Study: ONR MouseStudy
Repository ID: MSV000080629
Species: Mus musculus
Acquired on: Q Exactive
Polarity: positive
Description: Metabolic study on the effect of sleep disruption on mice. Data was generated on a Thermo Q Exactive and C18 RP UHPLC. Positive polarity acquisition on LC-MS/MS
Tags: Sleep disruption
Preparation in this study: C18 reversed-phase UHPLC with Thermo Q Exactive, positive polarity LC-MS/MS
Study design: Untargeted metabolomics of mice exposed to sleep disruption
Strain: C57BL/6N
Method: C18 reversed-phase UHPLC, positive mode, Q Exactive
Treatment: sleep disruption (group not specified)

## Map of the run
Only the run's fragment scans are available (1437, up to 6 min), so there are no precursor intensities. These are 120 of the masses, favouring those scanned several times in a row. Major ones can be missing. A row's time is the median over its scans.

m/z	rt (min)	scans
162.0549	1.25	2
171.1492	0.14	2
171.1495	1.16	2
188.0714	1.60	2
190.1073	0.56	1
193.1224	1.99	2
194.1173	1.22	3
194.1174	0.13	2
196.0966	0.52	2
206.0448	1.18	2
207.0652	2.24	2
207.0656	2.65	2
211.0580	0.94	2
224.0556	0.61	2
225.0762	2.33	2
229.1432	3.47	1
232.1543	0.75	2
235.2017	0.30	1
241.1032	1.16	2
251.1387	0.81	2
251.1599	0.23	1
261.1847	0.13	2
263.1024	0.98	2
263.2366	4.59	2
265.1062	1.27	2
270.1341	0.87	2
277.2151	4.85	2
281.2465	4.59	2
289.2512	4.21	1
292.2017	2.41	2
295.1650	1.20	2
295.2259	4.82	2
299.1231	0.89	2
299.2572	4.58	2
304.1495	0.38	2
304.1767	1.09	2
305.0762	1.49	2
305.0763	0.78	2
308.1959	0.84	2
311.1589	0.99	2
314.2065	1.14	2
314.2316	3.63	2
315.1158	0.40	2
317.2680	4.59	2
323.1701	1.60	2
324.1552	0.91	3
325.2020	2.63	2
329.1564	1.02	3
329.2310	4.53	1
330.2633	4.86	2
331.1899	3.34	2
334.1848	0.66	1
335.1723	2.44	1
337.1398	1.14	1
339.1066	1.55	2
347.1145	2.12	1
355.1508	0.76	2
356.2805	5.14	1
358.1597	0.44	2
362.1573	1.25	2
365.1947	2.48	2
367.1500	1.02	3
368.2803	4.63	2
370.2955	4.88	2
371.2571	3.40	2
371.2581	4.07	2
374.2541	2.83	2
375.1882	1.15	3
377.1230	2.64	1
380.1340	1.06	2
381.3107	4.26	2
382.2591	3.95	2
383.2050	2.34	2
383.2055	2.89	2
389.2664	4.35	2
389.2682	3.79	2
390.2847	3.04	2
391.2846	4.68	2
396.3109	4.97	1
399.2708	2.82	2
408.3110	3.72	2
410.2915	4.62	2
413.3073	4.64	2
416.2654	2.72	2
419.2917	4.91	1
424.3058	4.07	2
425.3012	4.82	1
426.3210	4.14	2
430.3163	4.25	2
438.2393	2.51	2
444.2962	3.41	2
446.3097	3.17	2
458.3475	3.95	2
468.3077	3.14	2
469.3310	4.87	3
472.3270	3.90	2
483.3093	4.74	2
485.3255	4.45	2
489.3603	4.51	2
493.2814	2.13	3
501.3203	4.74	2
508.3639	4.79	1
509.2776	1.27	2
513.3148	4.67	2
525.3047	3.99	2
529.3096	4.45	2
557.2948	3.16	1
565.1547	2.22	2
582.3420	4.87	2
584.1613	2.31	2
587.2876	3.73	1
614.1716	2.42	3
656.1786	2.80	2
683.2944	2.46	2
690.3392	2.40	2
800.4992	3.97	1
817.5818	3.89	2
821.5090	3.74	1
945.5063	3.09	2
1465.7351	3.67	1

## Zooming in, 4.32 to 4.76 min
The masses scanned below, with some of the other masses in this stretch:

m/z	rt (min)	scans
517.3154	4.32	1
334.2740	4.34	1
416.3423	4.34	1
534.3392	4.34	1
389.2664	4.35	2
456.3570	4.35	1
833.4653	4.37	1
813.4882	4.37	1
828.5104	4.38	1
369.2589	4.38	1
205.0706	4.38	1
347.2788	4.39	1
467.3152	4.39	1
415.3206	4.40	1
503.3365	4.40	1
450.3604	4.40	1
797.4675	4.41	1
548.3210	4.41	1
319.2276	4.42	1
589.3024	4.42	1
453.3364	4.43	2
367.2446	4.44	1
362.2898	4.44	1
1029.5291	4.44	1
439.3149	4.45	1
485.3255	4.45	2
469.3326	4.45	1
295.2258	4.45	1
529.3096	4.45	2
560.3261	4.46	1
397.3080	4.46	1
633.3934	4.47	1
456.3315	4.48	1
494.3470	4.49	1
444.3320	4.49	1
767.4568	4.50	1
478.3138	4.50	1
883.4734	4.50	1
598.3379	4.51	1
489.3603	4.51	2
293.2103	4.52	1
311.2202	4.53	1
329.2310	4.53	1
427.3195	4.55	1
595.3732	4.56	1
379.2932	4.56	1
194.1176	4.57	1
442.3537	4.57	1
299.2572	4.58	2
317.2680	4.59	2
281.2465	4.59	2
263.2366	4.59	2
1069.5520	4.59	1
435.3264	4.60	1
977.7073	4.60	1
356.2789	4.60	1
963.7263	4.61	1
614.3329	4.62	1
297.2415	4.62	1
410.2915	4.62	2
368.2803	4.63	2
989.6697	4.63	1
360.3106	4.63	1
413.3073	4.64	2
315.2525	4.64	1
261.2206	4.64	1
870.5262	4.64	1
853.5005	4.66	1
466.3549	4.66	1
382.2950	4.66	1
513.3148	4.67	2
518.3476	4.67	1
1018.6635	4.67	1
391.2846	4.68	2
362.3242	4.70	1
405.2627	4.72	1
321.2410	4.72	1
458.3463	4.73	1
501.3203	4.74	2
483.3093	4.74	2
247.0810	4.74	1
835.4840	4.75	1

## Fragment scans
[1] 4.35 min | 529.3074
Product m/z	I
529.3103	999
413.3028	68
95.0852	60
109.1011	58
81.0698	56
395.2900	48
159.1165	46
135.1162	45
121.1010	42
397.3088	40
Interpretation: Small ions: 159.1165 C12H15+, 135.1162 C10H15+, 109.1011 C8H13+, 95.0852 C7H11+, 81.0698 C6H9+.

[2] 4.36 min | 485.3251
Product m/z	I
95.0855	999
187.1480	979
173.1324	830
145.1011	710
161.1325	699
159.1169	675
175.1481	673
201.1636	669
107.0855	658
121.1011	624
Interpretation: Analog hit: Asiatic Acid | CC1CCC2(C(=O)O)CCC3(C)C(=CCC4C5(C)CC(O)C(O)C(C)(CO)C5CCC43C)C2C1C | [M+H-H2O]+ | delta +13.9793 | +O -H2. (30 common, 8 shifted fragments) Ion formula C30H45O5+. Likely change: CH2 oxidized to a carbonyl. Treat the relationship as a lead only.
Peaks: 201.1636: C15H21+; 187.1480: C14H19+; 175.1481: C13H19+; 173.1324: C13H17+; 161.1325: C12H17+; 159.1169: C12H15+; 145.1011: C11H13+; 107.0855: C8H11+; 95.0855: C7H11+

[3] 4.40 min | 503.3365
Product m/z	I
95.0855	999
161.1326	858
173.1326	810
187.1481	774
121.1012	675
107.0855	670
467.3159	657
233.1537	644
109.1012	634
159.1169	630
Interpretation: [M+H]+ of C30H46O6. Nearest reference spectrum ilexgeninA, CC1CCC2(C(=O)O)CCC3(C)C(=CCC4C5(C)CCC(O)C(C)(C(=O)O)C5CCC43C)C2C1(C)O; the fit is partial, so an isomer is as likely. Compound class: Prenol lipids.
Peaks: 467.3159: C30H43O4+ loss of 2 H2O; 187.1481: C14H19+; 173.1326: C13H17+; 161.1326: C12H17+; 159.1169: C12H15+; 109.1012: C8H13+; 107.0855: C8H11+; 95.0855: C7H11+

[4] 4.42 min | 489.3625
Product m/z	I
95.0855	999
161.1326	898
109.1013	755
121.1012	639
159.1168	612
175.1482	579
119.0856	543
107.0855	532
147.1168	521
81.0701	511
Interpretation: Small ions: 161.1326 C12H17+, 159.1168 C12H15+, 147.1168 C11H15+, 119.0856 C9H11+, 109.1013 C8H13+, 107.0855 C8H11+, 95.0855 C7H11+, 81.0701 C6H9+. Ranked ion formulas (unconfirmed): C27H53O5S+ 0.12.

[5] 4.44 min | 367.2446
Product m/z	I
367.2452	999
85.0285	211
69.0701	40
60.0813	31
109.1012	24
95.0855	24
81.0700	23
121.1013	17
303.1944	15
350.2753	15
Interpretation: C19H36NaO5+; most likely C19H36O5 as [M+Na]+. No structure assigned. (p = 0.72).
Peaks: 367.2452: C19H36NaO5+ (precursor); 109.1012: C8H13+; 95.0855: C7H11+; 85.0285: C4H5O2+; 81.0700: C6H9+; 69.0701: C5H9+
Chance of each structure for C19H36O5 [M+Na]+: bempedoic acid, CC(C)(CCCCCC(O)CCCCCC(C)(C)C(=O)O)C(=O)O (0.28); not listed (0.72)

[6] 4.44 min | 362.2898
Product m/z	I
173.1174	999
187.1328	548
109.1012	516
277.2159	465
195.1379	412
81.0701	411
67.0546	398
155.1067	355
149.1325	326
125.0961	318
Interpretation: Appears at about the same time as scan 5, and together they fit one molecule, C19H36O5, as [M+Na]+ there and [M+NH4]+ here. So this ion is probably C19H40NO5+.
Peaks: 277.2159: C18H29O2+; 195.1379: C12H19O2+; 187.1328: C10H19O3+ loss of C9H21NO2; 173.1174: C9H17O3+ loss of C10H23NO2; 155.1067: C9H15O2+; 149.1325: C11H17+; 125.0961: C8H13O+; 109.1012: C8H13+; 81.0701: C6H9+; 67.0546: C5H7+

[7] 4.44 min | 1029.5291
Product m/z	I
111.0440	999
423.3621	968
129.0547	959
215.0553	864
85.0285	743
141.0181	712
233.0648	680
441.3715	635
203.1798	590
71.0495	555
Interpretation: Small ions: 85.0285 C4H5O2+, 71.0495 C4H7O+.

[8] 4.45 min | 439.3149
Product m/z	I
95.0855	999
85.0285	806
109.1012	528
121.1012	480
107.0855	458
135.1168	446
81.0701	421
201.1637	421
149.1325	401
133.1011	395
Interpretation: Best ion formula, uncertain: C24H43N2O5+. This spectrum alone may not be enough to confirm it. (p = 0.55).
Peaks: 201.1637: C15H21+; 149.1325: C11H17+; 135.1168: C10H15+; 133.1011: C10H13+; 109.1012: C8H13+; 107.0855: C8H11+; 95.0855: C7H11+; 85.0285: C4H5O2+; 81.0701: C6H9+

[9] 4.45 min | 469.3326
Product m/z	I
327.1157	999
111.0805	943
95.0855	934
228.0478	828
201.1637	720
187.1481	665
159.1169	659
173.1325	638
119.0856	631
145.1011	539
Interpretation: The ion is C30H45O4+. (p = 1.00). Class: Prenol lipids.
Peaks: 201.1637: C15H21+; 187.1481: C14H19+; 173.1325: C13H17+; 159.1169: C12H15+; 145.1011: C11H13+; 119.0856: C9H11+; 111.0805: C7H11O+; 95.0855: C7H11+

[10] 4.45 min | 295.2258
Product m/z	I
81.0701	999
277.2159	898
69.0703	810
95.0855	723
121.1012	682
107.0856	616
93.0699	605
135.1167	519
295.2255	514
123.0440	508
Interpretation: The ion is C18H31O3+. (p = 1.00).
Peaks: 295.2255: C18H31O3+ (precursor); 277.2159: C18H29O2+ loss of H2O; 135.1167: C10H15+ loss of C8H16O3; 123.0440: C7H7O2+ loss of C11H24O; 107.0856: C8H11+ loss of C10H20O3; 95.0855: C7H11+; 93.0699: C7H9+; 81.0701: C6H9+; 69.0703: C5H9+

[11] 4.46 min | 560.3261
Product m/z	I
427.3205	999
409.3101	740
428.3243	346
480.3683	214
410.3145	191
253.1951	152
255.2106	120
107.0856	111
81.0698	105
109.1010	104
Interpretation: Best ion formula, uncertain: C28H50NO8S+.

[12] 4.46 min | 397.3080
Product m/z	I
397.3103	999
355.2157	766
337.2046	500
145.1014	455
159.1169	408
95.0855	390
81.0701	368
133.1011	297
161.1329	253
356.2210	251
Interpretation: Best ion formula, uncertain: C27H41O2+. (p = 0.79).
Peaks: 397.3103: C27H41O2+ (precursor); 161.1329: C12H17+; 159.1169: C12H15+; 145.1014: C11H13+; 133.1011: C10H13+; 95.0855: C7H11+; 81.0701: C6H9+

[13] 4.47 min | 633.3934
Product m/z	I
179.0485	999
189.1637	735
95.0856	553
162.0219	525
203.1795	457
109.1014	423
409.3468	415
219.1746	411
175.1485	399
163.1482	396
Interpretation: C35H57N2O6S+; most likely C35H56N2O6S as [M+H]+. No structure assigned. (p = 0.71).
Peaks: 409.3468: C29H45O+; 219.1746: C15H23O+; 203.1795: C15H23+; 189.1637: C14H21+; 175.1485: C13H19+; 163.1482: C12H19+; 162.0219: C5H8NO3S+; 109.1014: C8H13+; 95.0856: C7H11+

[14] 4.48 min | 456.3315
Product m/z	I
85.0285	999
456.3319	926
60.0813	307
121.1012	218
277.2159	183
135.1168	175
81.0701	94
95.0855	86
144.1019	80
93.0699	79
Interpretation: Lipid: CAR 18:2;O2 (C25H45NO6, [M+H]+). The places of the oxygens and of any double bond are not determined.
Peaks: 456.3319: C25H46NO6+ (precursor); 277.2159: C18H29O2+ loss of C7H17NO4; 144.1019: C7H14NO2+; 135.1168: C10H15+; 95.0855: C7H11+; 93.0699: C7H9+; 85.0285: C4H5O2+; 81.0701: C6H9+; 60.0813: C3H10N+

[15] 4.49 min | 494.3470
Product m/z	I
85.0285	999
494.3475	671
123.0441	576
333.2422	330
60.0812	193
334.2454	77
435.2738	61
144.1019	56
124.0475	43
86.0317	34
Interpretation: Level 3: CAR 21:4;O2 | C28H47NO6 | [M+H]+. The places of the oxygens and of any double bond are not determined.
Peaks: 494.3475: C28H48NO6+ (precursor); 435.2738: C25H39O6+ loss of C3H9N; 333.2422: C21H33O3+ loss of C7H15NO3; 144.1019: C7H14NO2+; 123.0441: C7H7O2+; 85.0285: C4H5O2+; 60.0812: C3H10N+

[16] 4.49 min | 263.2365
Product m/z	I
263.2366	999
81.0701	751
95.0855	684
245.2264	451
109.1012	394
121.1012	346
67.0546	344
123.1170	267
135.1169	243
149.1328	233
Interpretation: The ion is C18H31O+. (p = 1.00). Class: Fatty Acyls.
Peaks: 263.2366: C18H31O+ (precursor); 245.2264: C18H29+ loss of H2O; 149.1328: C11H17+ loss of C7H14O; 135.1169: C10H15+ loss of C8H16O; 123.1170: C9H15+ loss of C9H16O; 109.1012: C8H13+ loss of C10H18O; 95.0855: C7H11+ loss of C11H20O; 81.0701: C6H9+ loss of C12H22O; 67.0546: C5H7+ loss of C13H24O

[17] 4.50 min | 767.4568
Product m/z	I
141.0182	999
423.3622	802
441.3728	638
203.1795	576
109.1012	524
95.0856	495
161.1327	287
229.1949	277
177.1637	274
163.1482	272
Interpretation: [M+H]+ of C41H66O13; probably Soyasaponin IV, CC1(C)CC(O)C2(C)CCC3(C)C(=CCC4C5(C)CCC(OC6OC(C(=O)O)C(O)C(O)C6OC6OCC(O)C(O)C6O)C(C)(CO)C5CCC43C)C2C1 or a near isomer. (p = 0.89). Class: Prenol lipids.
Peaks: 441.3728: C30H49O2+; 423.3622: C30H47O+; 229.1949: C17H25+; 203.1795: C15H23+; 177.1637: C13H21+; 163.1482: C12H19+; 161.1327: C12H17+; 141.0182: C6H5O4+; 109.1012: C8H13+; 95.0856: C7H11+
Chance of each structure for C41H66O13 [M+H]+: Soyasaponin IV, CC1(C)CC(O)C2(C)CCC3(C)C(=CCC4C5(C)CCC(OC6OC(C(=O)O)C(O)C(O)C6OC6OCC(O)C(O)C6O)C(C)(CO)C5CCC43C)C2C1 (0.18); not listed (0.82)

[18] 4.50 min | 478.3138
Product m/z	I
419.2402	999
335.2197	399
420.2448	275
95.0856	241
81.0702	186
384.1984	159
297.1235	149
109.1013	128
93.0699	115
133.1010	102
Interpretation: Comes out with scan 14, and together they fit one molecule, C25H45NO6, as [M+H]+ there and [M+Na]+ here. A weak lead: CAR 18:2;O2, C25H45NO6, [M+Na]+. (p = 0.51).
Peaks: 419.2402: C22H36NaO6+ loss of C3H9N; 335.2197: C18H32NaO4+ loss of C7H13NO2; 133.1010: C10H13+; 109.1013: C8H13+; 95.0856: C7H11+; 93.0699: C7H9+; 81.0702: C6H9+

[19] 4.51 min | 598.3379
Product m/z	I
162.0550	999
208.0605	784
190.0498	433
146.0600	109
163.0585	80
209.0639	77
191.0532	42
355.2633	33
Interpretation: Ranked ion formulas (unconfirmed): C31H52NO8S+ 0.19.

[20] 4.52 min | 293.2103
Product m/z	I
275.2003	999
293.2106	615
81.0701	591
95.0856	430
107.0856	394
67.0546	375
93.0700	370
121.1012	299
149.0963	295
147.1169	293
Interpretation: The ion is C18H29O3+. (p = 0.99). Class: Fatty Acyls.
Peaks: 293.2106: C18H29O3+ (precursor); 275.2003: C18H27O2+ loss of H2O; 149.0963: C10H13O+ loss of C8H16O2; 147.1169: C11H15+ loss of C7H14O3; 107.0856: C8H11+ loss of C10H18O3; 95.0856: C7H11+ loss of C11H18O3; 93.0700: C7H9+; 81.0701: C6H9+; 67.0546: C5H7+

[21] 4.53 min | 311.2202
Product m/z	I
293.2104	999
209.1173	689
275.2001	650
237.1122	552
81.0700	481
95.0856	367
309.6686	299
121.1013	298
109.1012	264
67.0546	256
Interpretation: The ion is C18H31O4+. (p = 1.00).
Peaks: 293.2104: C18H29O3+ loss of H2O; 275.2001: C18H27O2+ loss of 2 H2O; 209.1173: C12H17O3+ loss of C6H14O; 109.1012: C8H13+; 95.0856: C7H11+; 81.0700: C6H9+; 67.0546: C5H7+

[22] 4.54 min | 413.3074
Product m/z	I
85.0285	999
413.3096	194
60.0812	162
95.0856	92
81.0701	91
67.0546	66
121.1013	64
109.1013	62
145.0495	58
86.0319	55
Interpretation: Best ion formula, uncertain: C27H41O3+. This scan alone may not settle the call. (p = 0.81).
Peaks: 413.3096: C27H41O3+ (precursor); 109.1013: C8H13+; 95.0856: C7H11+; 85.0285: C4H5O2+; 81.0701: C6H9+; 67.0546: C5H7+

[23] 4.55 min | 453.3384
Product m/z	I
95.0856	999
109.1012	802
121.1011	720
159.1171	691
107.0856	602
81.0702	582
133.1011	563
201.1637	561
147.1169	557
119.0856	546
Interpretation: The ion is C30H45O3+. This scan alone may not settle the call. (p = 0.96).
Peaks: 201.1637: C15H21+; 159.1171: C12H15+; 147.1169: C11H15+; 133.1011: C10H13+; 119.0856: C9H11+; 109.1012: C8H13+; 107.0856: C8H11+; 95.0856: C7H11+; 81.0702: C6H9+

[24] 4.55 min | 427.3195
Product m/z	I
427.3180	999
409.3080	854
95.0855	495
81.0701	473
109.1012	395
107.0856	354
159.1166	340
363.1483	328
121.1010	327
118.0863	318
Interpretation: Mass differences fit H2O to 409.3080. Small ions: 159.1166 C12H15+, 118.0863 C5H12NO2+, 109.1012 C8H13+, 107.0856 C8H11+, 95.0855 C7H11+, 81.0701 C6H9+.

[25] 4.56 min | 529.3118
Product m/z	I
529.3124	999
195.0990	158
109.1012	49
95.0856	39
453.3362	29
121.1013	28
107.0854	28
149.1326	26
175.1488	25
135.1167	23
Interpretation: Small ions: 149.1326 C11H17+, 135.1167 C10H15+, 109.1012 C8H13+, 107.0854 C8H11+, 95.0856 C7H11+. Ranked ion formulas (unconfirmed): C29H46NaO7+ 0.33.

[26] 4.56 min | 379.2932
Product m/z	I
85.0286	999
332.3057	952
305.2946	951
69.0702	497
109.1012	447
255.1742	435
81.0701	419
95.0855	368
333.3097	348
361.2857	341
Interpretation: Best ion formula, uncertain: C22H39N2O3+. This scan alone may not settle the call. (p = 0.72).
Peaks: 361.2857: C22H37N2O2+ loss of H2O; 305.2946: C20H37N2+ loss of C2H2O3; 109.1012: C8H13+; 95.0855: C7H11+; 85.0286: C4H5O2+; 81.0701: C6H9+; 69.0702: C5H9+

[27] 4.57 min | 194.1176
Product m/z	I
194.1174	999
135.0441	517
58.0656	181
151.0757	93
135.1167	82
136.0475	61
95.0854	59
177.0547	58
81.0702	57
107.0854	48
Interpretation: The ion is C11H16NO2+. (p = 1.00).
Peaks: 194.1174: C11H16NO2+ (precursor); 151.0757: C9H11O2+ loss of C2H5N; 135.1167: C10H15+ loss of CHNO2; 135.0441: C8H7O2+ loss of C3H9N; 107.0854: C8H11+ loss of C3H5NO2; 95.0854: C7H11+ loss of C4H5NO2; 81.0702: C6H9+ loss of C5H7NO2; 58.0656: C3H8N+ loss of C8H8O2

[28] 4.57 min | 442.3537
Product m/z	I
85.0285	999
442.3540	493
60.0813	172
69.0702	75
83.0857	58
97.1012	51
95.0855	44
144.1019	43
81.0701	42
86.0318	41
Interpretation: Fragments are those of a acylcarnitine. Mass fits CAR 18:1;O, C25H47NO5, as [M+H]+. The places of the oxygens and of any double bond are not determined.
Peaks: 442.3540: C25H48NO5+ (precursor); 144.1019: C7H14NO2+; 97.1012: C7H13+; 95.0855: C7H11+; 85.0285: C4H5O2+; 83.0857: C6H11+; 81.0701: C6H9+; 69.0702: C5H9+; 60.0813: C3H10N+

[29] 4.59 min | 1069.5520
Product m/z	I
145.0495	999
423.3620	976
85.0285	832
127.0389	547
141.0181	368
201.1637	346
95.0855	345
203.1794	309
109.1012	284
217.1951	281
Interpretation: [M+H]+ of C54H84O21; probably Soyasaponin bg, CC1=C(O)C(=O)CC(OC2CC(C)(C)CC3C4=CCC5C6(C)CCC(OC7OC(C(=O)O)C(O)C(O)C7OC7OC(CO)C(O)C(O)C7OC7OC(C)C(O)C(O)C7O)C(C)(CO)C6CCC5(C)C4(C)CCC23C)O1 or a near isomer. (p = 0.89).
Peaks: 423.3620: C30H47O+; 217.1951: C16H25+; 203.1794: C15H23+; 201.1637: C15H21+; 145.0495: C6H9O4+; 141.0181: C6H5O4+; 127.0389: C6H7O3+; 109.1012: C8H13+; 95.0855: C7H11+; 85.0285: C4H5O2+
Chance of each structure: Soyasaponin bg, CC1=C(O)C(=O)CC(OC2CC(C)(C)CC3C4=CCC5C6(C)CCC(OC7OC(C(=O)O)C(O)C(O)C7OC7OC(CO)C(O)C(O)C7OC7OC(C)C(O)C(O)C7O)C(C)(CO)C6CCC5(C)C4(C)CCC23C)O1 as [M+H]+ (0.21); Primulic acid, CC1OC(OC2C(OC3CCC4(C)C(CCC5(C)C4CC=C4C6CC(C)(C)CCC6(CO)C(O)CC45C)C3(C)C)OC(C(=O)O)C(OC3OC(COC4OC(CO)C(O)C(O)C4O)C(O)C(O)C3O)C2O)C(O)C(O)C1O as [M+H-2H2O]+ (0.03); not listed (0.76)

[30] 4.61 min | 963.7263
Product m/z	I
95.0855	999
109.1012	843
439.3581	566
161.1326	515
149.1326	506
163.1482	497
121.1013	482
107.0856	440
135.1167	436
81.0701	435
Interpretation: Small ions: 163.1482 C12H19+, 161.1326 C12H17+, 149.1326 C11H17+, 135.1167 C10H15+, 109.1012 C8H13+, 107.0856 C8H11+, 95.0855 C7H11+, 81.0701 C6H9+.

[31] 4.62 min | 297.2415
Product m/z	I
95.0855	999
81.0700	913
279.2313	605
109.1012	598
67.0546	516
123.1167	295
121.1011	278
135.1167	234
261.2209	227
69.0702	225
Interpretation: The ion is C18H33O3+. (p = 1.00).
Peaks: 279.2313: C18H31O2+ loss of H2O; 261.2209: C18H29O+ loss of 2 H2O; 135.1167: C10H15+ loss of C8H18O3; 123.1167: C9H15+ loss of C9H18O3; 109.1012: C8H13+ loss of C10H20O3; 95.0855: C7H11+; 81.0700: C6H9+; 69.0702: C5H9+; 67.0546: C5H7+

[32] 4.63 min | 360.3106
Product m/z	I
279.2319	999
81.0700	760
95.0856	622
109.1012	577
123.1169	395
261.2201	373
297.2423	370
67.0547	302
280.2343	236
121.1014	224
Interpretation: C20H42NO4+; most likely C20H38O4 as [M+NH4]+. No structure assigned. (p = 0.88).
Peaks: 297.2423: C18H33O3+; 279.2319: C18H31O2+; 261.2201: C18H29O+; 123.1169: C9H15+; 109.1012: C8H13+; 95.0856: C7H11+; 81.0700: C6H9+; 67.0547: C5H7+

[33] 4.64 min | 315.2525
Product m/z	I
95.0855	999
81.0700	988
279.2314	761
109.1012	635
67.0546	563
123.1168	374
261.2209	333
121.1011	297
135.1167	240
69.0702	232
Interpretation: C18H35O4+; most likely C18H34O4 as [M+H]+. No structure assigned. (p = 0.80).
Peaks: 279.2314: C18H31O2+ loss of 2 H2O; 261.2209: C18H29O+ loss of 3 H2O; 135.1167: C10H15+; 123.1168: C9H15+ loss of C9H20O4; 109.1012: C8H13+; 95.0855: C7H11+; 81.0700: C6H9+; 69.0702: C5H9+; 67.0546: C5H7+
Chance of each structure for C18H34O4 [M+H]+: 18-hydroxy-(9,10)-epoxy-octadecanoate, O=C(O)CCCCCCCC1OC1CCCCCCCCO (0.10); not listed (0.90)

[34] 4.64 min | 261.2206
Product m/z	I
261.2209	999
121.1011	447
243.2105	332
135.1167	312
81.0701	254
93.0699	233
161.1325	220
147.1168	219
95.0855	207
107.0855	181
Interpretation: The ion is C18H29O+. (p = 1.00).
Peaks: 261.2209: C18H29O+ (precursor); 243.2105: C18H27+ loss of H2O; 161.1325: C12H17+ loss of C6H12O; 147.1168: C11H15+ loss of C7H14O; 135.1167: C10H15+ loss of C8H14O; 107.0855: C8H11+ loss of C10H18O; 95.0855: C7H11+ loss of C11H18O; 93.0699: C7H9+ loss of C11H20O; 81.0701: C6H9+ loss of C12H20O

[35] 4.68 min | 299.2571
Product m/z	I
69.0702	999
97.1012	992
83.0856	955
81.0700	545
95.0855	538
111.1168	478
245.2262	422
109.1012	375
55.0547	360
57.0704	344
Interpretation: The ion is C18H35O3+. (p = 1.00).
Peaks: 245.2262: C18H29+ loss of 3 H2O; 111.1168: C8H15+ loss of C10H20O3; 109.1012: C8H13+ loss of C10H22O3; 97.1012: C7H13+; 95.0855: C7H11+; 83.0856: C6H11+; 81.0700: C6H9+; 69.0702: C5H9+; 57.0704: C4H9+; 55.0547: C4H7+

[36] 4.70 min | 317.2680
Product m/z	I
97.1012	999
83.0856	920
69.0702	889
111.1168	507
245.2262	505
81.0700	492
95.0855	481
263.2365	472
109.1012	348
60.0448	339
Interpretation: C18H37O4+; most likely C18H36O4 as [M+H]+. No structure assigned. (p = 0.96). Class: Fatty Acyls.
Peaks: 263.2365: C18H31O+ loss of 3 H2O; 245.2262: C18H29+; 111.1168: C8H15+; 109.1012: C8H13+; 97.1012: C7H13+; 95.0855: C7H11+; 83.0856: C6H11+; 81.0700: C6H9+; 69.0702: C5H9+

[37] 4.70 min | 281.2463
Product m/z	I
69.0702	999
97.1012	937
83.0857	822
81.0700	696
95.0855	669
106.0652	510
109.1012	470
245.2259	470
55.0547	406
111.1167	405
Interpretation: Comes out with scan 36, and the two masses fit one molecule, C18H36O4, as [M+H]+ there and [M+H-2H2O]+ here. The ion is then C18H33O2+.
Peaks: 245.2259: C18H29+ loss of 2 H2O; 111.1167: C8H15+ loss of C10H18O2; 109.1012: C8H13+ loss of C10H20O2; 97.1012: C7H13+ loss of C11H20O2; 95.0855: C7H11+ loss of C11H22O2; 83.0857: C6H11+ loss of C12H22O2; 81.0700: C6H9+; 69.0702: C5H9+; 55.0547: C4H7+

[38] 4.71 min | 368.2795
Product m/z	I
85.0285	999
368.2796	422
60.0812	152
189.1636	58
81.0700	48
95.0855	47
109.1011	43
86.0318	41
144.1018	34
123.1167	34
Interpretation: CAR 14:2, C21H37NO4, [M+H]+; acylcarnitine by its class-specific fragments. Double-bond position and branching are not determined.
Peaks: 368.2796: C21H38NO4+ (precursor); 189.1636: C14H21+ loss of C7H17NO4; 109.1011: C8H13+; 95.0855: C7H11+; 85.0285: C4H5O2+; 81.0700: C6H9+; 60.0812: C3H10N+

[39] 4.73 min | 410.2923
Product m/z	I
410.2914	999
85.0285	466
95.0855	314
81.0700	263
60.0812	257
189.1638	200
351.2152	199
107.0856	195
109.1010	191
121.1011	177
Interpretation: A weak lead: CAR 16:3;O, C23H39NO5, [M+H]+. (p = 0.76).
Peaks: 410.2914: C23H40NO5+ (precursor); 351.2152: C20H31O5+ loss of C3H9N; 189.1638: C14H21+; 109.1010: C8H13+; 107.0856: C8H11+; 95.0855: C7H11+; 85.0285: C4H5O2+; 81.0700: C6H9+; 60.0812: C3H10N+

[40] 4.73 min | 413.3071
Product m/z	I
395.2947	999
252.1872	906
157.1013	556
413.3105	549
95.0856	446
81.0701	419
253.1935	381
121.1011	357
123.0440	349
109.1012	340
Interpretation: Small ions: 157.1013 C12H13+, 109.1012 C8H13+, 95.0856 C7H11+, 81.0701 C6H9+.

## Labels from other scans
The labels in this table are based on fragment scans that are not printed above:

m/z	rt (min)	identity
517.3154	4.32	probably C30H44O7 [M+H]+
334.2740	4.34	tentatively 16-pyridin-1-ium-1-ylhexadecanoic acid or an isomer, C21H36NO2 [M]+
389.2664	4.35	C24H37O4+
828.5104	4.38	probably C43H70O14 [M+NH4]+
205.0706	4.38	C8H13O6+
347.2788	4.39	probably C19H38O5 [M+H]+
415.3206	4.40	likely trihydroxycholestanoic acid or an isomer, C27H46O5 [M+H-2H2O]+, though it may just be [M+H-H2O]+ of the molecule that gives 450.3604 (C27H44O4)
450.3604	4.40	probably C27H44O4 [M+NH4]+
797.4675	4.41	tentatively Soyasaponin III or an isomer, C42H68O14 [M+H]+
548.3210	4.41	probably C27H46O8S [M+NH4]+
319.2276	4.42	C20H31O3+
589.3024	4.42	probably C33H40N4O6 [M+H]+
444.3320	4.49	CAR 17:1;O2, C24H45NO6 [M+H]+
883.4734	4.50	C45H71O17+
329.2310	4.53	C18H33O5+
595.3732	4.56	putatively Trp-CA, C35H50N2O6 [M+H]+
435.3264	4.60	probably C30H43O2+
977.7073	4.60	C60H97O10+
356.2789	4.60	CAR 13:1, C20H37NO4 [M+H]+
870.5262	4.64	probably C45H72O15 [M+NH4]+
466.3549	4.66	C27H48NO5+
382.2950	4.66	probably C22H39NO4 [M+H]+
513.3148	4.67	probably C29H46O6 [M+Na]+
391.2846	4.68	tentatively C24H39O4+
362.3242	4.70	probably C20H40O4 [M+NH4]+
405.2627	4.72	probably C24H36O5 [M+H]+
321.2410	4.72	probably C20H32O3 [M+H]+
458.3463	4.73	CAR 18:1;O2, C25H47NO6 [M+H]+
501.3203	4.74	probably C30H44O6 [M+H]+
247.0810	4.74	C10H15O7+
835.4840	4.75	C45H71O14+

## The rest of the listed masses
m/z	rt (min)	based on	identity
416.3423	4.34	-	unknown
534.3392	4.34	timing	probably [M+NH4]+ of the molecule that gives 517.3154 (C30H44O7)
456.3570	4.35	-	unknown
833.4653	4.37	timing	probably [M+Na]+ of the molecule that gives 828.5104 (C43H70O14)
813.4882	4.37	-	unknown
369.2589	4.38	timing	probably [M+Na]+ of the molecule that gives 347.2788 (C19H38O5)
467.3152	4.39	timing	probably [M+H-2H2O]+ of the molecule that gives 503.3365 (tentatively ilexgeninA or an isomer)
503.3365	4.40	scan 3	tentatively ilexgeninA or an isomer, C30H46O6 [M+H]+
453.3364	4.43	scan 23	probably C30H45O3+
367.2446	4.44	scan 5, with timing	probably [M+Na]+ of the molecule that gives 362.2898 (C19H36O5)
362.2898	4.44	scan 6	probably C19H36O5 [M+NH4]+
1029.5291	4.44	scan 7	unknown
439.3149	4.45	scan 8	tentatively C24H43N2O5+
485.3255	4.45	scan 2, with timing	probably [M+H-H2O]+ of the molecule that gives 503.3365 (tentatively ilexgeninA or an isomer)
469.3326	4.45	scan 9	C30H45O4+
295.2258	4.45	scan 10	C18H31O3+
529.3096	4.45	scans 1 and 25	unknown
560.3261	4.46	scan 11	tentatively C28H50NO8S+
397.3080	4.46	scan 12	tentatively C27H41O2+
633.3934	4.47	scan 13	probably C35H56N2O6S [M+H]+
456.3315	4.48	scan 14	CAR 18:2;O2, C25H45NO6 [M+H]+
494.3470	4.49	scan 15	CAR 21:4;O2, C28H47NO6 [M+H]+
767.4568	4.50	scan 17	likely Soyasaponin IV or an isomer, C41H66O13 [M+H]+
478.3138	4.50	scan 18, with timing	probably [M+Na]+ of the molecule that gives 456.3315 (CAR 18:2;O2)
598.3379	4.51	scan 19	unknown
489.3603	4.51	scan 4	unknown
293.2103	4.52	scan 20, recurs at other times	C18H29O3+ (perhaps background, or a peak's tail)
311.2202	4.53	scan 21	C18H31O4+
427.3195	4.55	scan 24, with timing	probably [M+NH4]+ of the molecule that gives 410.2915 (tentatively CAR 16:3;O)
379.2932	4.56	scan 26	tentatively C22H39N2O3+
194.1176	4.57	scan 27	C11H16NO2+
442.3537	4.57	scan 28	CAR 18:1;O, C25H47NO5 [M+H]+
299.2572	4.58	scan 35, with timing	probably [M+H-H2O]+ of the molecule that gives 317.2680 (C18H36O4)
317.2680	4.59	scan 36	probably C18H36O4 [M+H]+
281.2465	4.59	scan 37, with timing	probably [M+H-2H2O]+ of the molecule that gives 317.2680 (C18H36O4)
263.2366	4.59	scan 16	C18H31O+
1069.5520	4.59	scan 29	likely Soyasaponin bg or an isomer, C54H84O21 [M+H]+
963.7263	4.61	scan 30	unknown
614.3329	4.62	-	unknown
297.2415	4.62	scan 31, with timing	probably [M+H-H2O]+ of the molecule that gives 315.2525 (C18H34O4)
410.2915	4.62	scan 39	tentatively CAR 16:3;O, C23H39NO5 [M+H]+
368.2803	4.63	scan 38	CAR 14:2, C21H37NO4 [M+H]+
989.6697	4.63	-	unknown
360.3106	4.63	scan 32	probably C20H38O4 [M+NH4]+
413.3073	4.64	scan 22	tentatively C27H41O3+
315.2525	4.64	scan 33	probably C18H34O4 [M+H]+
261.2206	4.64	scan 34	C18H29O+
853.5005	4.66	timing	probably [M+H]+ of the molecule that gives 870.5262 (C45H72O15)
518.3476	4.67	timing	probably [M+NH4]+ of the molecule that gives 501.3203 (C30H44O6)
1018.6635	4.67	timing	probably [2M+NH4]+ of the molecule that gives 501.3203 (C30H44O6)
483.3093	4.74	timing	probably [M+H-H2O]+ of the molecule that gives 501.3203 (C30H44O6)

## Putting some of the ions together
- At 4.32 min, 2 masses probably come from one molecule, C30H44O7: 517.3154 [M+H]+ and 534.3392 [M+NH4]+.
- At 4.38 min, 2 masses probably come from one molecule, C43H70O14: 828.5104 [M+NH4]+ and 833.4653 [M+Na]+.
- At 4.39 min, 2 masses probably come from one molecule, C19H38O5: 347.2788 [M+H]+ and 369.2589 [M+Na]+.
- At 4.40 min, 3 masses probably come from one molecule, tentatively ilexgeninA or an isomer (C30H46O6): 503.3365 [M+H]+, 485.3255 [M+H-H2O]+ and 467.3152 [M+H-2H2O]+.
- At 4.44 min, 2 masses probably come from one molecule, C19H36O5: 362.2898 [M+NH4]+ and 367.2446 [M+Na]+.
- At 4.48 min, 2 masses probably come from one molecule, CAR 18:2;O2 (C25H45NO6): 456.3315 [M+H]+ and 478.3138 [M+Na]+.
- At 4.59 min, 3 masses probably come from one molecule, C18H36O4: 317.2680 [M+H]+, 299.2572 [M+H-H2O]+ and 281.2465 [M+H-2H2O]+.
- At 4.62 min, 2 masses probably come from one molecule, tentatively CAR 16:3;O (C23H39NO5): 410.2915 [M+H]+ and 427.3195 [M+NH4]+.
- At 4.64 min, 2 masses probably come from one molecule, C18H34O4: 315.2525 [M+H]+ and 297.2415 [M+H-H2O]+.
- At 4.64 min, 2 masses probably come from one molecule, C45H72O15: 870.5262 [M+NH4]+ and 853.5005 [M+H]+.
- At 4.74 min, 4 masses probably come from one molecule, C30H44O6: 501.3203 [M+H]+, 518.3476 [M+NH4]+, 483.3093 [M+H-H2O]+ and 1018.6635 [2M+NH4]+.